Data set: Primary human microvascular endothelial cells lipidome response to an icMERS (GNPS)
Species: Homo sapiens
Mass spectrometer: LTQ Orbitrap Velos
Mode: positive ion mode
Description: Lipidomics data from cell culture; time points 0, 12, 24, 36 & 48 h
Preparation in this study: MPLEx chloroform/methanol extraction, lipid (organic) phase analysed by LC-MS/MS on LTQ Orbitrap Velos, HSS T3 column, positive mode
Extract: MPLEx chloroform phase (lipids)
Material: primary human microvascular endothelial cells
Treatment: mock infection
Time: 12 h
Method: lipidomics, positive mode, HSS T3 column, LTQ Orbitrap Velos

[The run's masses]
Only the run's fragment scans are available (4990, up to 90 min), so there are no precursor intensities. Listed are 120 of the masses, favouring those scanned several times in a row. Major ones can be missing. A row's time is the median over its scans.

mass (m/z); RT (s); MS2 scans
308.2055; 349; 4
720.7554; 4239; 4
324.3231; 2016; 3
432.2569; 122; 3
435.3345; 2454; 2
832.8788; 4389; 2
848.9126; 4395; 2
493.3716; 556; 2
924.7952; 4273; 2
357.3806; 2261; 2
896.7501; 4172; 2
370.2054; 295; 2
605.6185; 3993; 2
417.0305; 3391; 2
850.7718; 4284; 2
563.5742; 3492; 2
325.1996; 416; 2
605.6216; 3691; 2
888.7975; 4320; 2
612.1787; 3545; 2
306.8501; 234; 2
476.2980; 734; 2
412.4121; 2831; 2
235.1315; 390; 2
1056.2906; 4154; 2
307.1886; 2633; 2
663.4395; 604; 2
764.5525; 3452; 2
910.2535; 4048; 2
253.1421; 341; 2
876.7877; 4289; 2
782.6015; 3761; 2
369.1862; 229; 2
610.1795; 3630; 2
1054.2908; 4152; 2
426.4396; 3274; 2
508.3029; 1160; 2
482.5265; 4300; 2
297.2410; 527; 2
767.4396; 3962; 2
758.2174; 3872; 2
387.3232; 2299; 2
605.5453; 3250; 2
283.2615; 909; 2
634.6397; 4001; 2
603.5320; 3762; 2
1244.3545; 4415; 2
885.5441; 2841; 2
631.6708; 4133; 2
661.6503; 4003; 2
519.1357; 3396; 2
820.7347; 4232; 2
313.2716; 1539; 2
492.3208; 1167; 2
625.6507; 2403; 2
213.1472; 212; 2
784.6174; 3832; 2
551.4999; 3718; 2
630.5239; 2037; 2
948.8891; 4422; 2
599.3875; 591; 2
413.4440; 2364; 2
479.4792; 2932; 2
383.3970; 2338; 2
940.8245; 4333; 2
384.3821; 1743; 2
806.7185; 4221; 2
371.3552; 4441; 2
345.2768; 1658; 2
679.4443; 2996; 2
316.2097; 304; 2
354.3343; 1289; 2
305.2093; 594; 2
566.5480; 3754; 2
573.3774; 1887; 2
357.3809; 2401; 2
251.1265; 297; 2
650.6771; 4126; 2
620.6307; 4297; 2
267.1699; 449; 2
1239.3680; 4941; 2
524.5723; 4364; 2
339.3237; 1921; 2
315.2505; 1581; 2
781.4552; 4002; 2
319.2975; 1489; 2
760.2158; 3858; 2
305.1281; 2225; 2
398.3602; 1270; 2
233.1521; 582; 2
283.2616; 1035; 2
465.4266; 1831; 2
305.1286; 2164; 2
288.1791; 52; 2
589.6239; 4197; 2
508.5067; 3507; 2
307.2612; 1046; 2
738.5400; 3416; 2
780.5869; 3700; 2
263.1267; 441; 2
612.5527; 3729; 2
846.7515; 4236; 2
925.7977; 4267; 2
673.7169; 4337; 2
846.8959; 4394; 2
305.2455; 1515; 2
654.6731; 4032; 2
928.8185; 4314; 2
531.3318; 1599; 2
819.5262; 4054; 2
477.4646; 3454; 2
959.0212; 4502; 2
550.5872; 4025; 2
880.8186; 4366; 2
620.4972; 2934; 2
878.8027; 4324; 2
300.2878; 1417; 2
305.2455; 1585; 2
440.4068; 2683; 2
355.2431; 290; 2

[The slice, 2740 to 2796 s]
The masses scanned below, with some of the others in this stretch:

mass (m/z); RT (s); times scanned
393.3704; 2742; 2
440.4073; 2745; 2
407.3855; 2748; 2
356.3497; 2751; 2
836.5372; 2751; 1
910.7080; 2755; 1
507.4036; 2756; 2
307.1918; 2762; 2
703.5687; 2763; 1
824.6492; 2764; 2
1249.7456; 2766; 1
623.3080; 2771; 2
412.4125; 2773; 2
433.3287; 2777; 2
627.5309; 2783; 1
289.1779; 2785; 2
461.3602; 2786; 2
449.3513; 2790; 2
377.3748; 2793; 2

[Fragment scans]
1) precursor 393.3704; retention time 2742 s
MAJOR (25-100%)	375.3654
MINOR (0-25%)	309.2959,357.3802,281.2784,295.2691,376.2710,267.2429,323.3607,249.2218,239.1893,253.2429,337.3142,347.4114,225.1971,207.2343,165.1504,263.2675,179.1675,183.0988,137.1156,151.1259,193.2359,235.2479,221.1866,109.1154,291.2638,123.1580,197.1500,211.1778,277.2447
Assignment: Best ion formula, uncertain: C26H49O2+.

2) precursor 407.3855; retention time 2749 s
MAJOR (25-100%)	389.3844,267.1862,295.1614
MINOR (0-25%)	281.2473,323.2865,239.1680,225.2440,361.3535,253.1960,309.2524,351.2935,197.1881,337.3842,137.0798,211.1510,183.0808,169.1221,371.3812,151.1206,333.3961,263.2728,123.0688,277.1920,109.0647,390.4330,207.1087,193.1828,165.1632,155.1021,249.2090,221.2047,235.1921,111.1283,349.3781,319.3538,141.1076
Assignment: Composition C27H51O2+; not identified further. This scan alone may not settle the call. Much of the strong signal is not assigned to this ion.

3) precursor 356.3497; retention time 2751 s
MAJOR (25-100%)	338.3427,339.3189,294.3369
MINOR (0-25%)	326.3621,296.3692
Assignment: Best ion formula, uncertain: C22H46NO2+.

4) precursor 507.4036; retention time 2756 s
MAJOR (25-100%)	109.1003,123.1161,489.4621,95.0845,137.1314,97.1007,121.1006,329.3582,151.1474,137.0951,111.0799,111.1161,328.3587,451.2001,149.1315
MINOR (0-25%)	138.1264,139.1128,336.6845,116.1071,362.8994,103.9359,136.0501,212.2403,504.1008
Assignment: By mass alone: 151.1474 C11H19+, 149.1315 C11H17+, 137.1314 C10H17+, 123.1161 C9H15+, 121.1006 C9H13+, 116.1071 C6H14NO+, 111.1161 C8H15+, 111.0799 C7H11O+, 109.1003 C8H13+, 97.1007 C7H13+, 95.0845 C7H11+.

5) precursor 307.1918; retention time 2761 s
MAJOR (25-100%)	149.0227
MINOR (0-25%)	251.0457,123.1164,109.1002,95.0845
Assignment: Candidate ion formulas, none certain: C15H31O4S+ 0.40.

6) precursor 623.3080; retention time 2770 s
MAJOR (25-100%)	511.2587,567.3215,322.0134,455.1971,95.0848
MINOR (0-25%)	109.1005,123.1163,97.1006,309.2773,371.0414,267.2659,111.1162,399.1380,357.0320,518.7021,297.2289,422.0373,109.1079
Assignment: By mass alone: 123.1163 C9H15+, 111.1162 C8H15+, 109.1005 C8H13+, 97.1006 C7H13+, 95.0848 C7H11+.

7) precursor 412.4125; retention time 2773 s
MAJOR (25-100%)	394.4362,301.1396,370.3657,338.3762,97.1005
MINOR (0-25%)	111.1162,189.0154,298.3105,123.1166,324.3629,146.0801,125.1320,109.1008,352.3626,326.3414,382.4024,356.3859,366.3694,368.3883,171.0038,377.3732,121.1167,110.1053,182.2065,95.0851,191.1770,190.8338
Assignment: Precursor loses C3H6 to 370.3657. By mass alone: 146.0801 C6H12NO3+, 125.1320 C9H17+, 123.1166 C9H15+, 111.1162 C8H15+, 109.1008 C8H13+, 97.1005 C7H13+.

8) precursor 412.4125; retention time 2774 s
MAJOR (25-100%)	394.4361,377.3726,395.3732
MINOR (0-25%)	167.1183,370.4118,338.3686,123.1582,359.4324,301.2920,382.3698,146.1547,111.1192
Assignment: Best ion formula, uncertain: C26H54NO2+. Much of the strong signal is not assigned to this ion.

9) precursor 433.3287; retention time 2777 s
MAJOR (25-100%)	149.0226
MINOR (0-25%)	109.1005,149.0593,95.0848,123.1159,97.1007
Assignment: Likely formula C27H44O4 ([M+H]+, ion C27H45O4+). Likely class: Benzene and substituted derivatives.
Peak formulas, by exact mass:
  m/z 149.0226 C8H5O3+
  m/z 109.1005 C8H13+

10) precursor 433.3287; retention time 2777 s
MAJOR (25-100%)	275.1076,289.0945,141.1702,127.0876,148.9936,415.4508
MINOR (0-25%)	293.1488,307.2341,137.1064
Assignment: Composition C27H45O4+; not identified further. This scan alone may not settle the call. Much of the strong signal is not assigned to this ion.

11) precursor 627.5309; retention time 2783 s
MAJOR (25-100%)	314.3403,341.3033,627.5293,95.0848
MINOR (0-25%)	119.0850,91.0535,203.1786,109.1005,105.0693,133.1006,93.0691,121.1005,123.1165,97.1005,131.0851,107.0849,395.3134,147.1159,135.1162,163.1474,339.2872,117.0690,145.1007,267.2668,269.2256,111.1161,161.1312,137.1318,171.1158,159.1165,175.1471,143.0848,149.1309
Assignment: Composition C41H71O4+; not identified further. Likely class: Glycerolipids.
Peak formulas, by exact mass:
  m/z 627.5293 C41H71O4+ precursor
  m/z 395.3134 C24H43O4+
  m/z 341.3033 C21H41O3+
  m/z 339.2872 C21H39O3+
  m/z 269.2256 C20H29+
  m/z 267.2668 C18H35O+
  m/z 203.1786 C15H23+
  m/z 175.1471 C13H19+
  m/z 171.1158 C13H15+
  m/z 163.1474 C12H19+
  m/z 161.1312 C12H17+
  m/z 159.1165 C12H15+
  m/z 147.1159 C11H15+
  m/z 145.1007 C11H13+
  m/z 137.1318 C10H17+
  m/z 135.1162 C10H15+
  m/z 133.1006 C10H13+
  m/z 131.0851 C10H11+
  m/z 123.1165 C9H15+
  m/z 121.1005 C9H13+
  m/z 119.0850 C9H11+
  m/z 117.0690 C9H9+
  m/z 111.1161 C8H15+
  m/z 109.1005 C8H13+
  m/z 107.0849 C8H11+
  m/z 105.0693 C8H9+
  m/z 97.1005 C7H13+
  m/z 95.0848 C7H11+
  m/z 93.0691 C7H9+
  m/z 91.0535 C7H7+

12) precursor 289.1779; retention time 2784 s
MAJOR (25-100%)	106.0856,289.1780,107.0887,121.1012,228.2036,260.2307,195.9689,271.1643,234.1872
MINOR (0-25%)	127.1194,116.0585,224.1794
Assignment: Best ion formula, uncertain: C18H25O3+.

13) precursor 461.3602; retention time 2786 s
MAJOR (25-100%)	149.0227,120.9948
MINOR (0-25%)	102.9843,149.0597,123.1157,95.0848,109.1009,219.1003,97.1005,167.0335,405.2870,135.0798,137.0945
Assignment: Best ion formula, uncertain: C29H49O4+. The call may need more than this one scan.
Peak formulas, by exact mass:
  m/z 219.1003 C13H15O3+
  m/z 149.0597 C9H9O2+
  m/z 149.0227 C8H5O3+
  m/z 123.1157 C9H15+
  m/z 109.1009 C8H13+
  m/z 97.1005 C7H13+
  m/z 95.0848 C7H11+
Candidates for C29H48O4 [M+H]+, with the chance of each:
  1-O-decyl 2-O-undecyl benzene-1,2-dicarboxylate, CCCCCCCCCCCOC(=O)c1ccccc1C(=O)OCCCCCCCCCC, p=0.17
  2-henicosoxycarbonylbenzoic acid, CCCCCCCCCCCCCCCCCCCCCOC(=O)c1ccccc1C(=O)O, p=0.06
  not listed, p=0.77

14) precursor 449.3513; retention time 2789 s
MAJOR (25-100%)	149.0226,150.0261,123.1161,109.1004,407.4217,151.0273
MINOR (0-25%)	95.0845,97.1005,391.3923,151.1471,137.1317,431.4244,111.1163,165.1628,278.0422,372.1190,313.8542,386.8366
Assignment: By mass alone: 165.1628 C12H21+, 151.1471 C11H19+, 137.1317 C10H17+, 123.1161 C9H15+, 111.1163 C8H15+, 109.1004 C8H13+, 97.1005 C7H13+, 95.0845 C7H11+.

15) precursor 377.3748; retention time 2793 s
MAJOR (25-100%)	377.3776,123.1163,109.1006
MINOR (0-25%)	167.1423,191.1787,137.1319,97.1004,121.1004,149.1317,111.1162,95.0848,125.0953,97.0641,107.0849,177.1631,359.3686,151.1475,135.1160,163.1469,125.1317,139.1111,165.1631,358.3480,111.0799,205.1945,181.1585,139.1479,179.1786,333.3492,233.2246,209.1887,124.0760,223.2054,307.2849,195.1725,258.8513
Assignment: Best ion formula, uncertain: C26H49O+.
Peak formulas, by exact mass:
  m/z 377.3776 C26H49O+ precursor
  m/z 333.3492 C24H45+ (C2H4O lost)
  m/z 233.2246 C17H29+
  m/z 223.2054 C15H27O+
  m/z 209.1887 C14H25O+
  m/z 205.1945 C15H25+
  m/z 195.1725 C13H23O+
  m/z 191.1787 C14H23+
  m/z 181.1585 C12H21O+
  m/z 179.1786 C13H23+
  m/z 177.1631 C13H21+
  m/z 167.1423 C11H19O+
  m/z 165.1631 C12H21+
  m/z 163.1469 C12H19+
  m/z 151.1475 C11H19+
  m/z 149.1317 C11H17+
  m/z 139.1479 C10H19+
  m/z 139.1111 C9H15O+
  m/z 137.1319 C10H17+
  m/z 135.1160 C10H15+
  m/z 125.1317 C9H17+
  m/z 125.0953 C8H13O+
  m/z 123.1163 C9H15+
  m/z 121.1004 C9H13+
  m/z 111.1162 C8H15+
  m/z 111.0799 C7H11O+
  m/z 109.1006 C8H13+
  m/z 107.0849 C8H11+
  m/z 97.1004 C7H13+
  m/z 97.0641 C6H9O+
  m/z 95.0848 C7H11+

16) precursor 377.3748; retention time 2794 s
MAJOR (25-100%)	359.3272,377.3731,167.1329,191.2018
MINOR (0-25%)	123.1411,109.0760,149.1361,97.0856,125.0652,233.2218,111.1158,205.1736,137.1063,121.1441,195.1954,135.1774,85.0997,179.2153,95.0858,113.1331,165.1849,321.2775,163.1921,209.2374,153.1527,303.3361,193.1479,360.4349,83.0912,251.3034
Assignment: By mass alone: 137.1063 C8H13N2+, 111.1158 C8H15+, 109.0760 C6H9N2+, 95.0858 C7H11+.

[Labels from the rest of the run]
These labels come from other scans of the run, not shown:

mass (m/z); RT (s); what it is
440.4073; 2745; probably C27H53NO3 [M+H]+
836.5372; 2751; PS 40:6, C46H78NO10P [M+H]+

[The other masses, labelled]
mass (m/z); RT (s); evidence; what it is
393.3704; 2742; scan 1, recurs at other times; tentatively C26H49O2+ (perhaps background, or a peak's tail)
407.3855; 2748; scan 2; probably C27H51O2+ (the spectrum may be mixed)
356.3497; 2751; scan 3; tentatively C22H46NO2+
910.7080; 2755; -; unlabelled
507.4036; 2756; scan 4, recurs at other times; unlabelled (perhaps background, or a peak's tail)
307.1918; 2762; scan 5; unlabelled
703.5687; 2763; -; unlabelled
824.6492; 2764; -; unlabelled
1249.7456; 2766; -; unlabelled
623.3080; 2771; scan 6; unlabelled
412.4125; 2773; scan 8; tentatively C26H54NO2+ (the spectrum may be mixed)
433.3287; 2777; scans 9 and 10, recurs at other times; probably C27H44O4 [M+H]+ (perhaps background, or a peak's tail)
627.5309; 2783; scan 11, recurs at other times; C41H71O4+ (perhaps background, or a peak's tail)
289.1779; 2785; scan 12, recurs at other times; tentatively C18H25O3+ (perhaps background, or a peak's tail)
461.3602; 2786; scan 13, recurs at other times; tentatively C29H49O4+ (perhaps background, or a peak's tail)
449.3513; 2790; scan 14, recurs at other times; unlabelled (perhaps background, or a peak's tail)
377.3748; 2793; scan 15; tentatively C26H49O+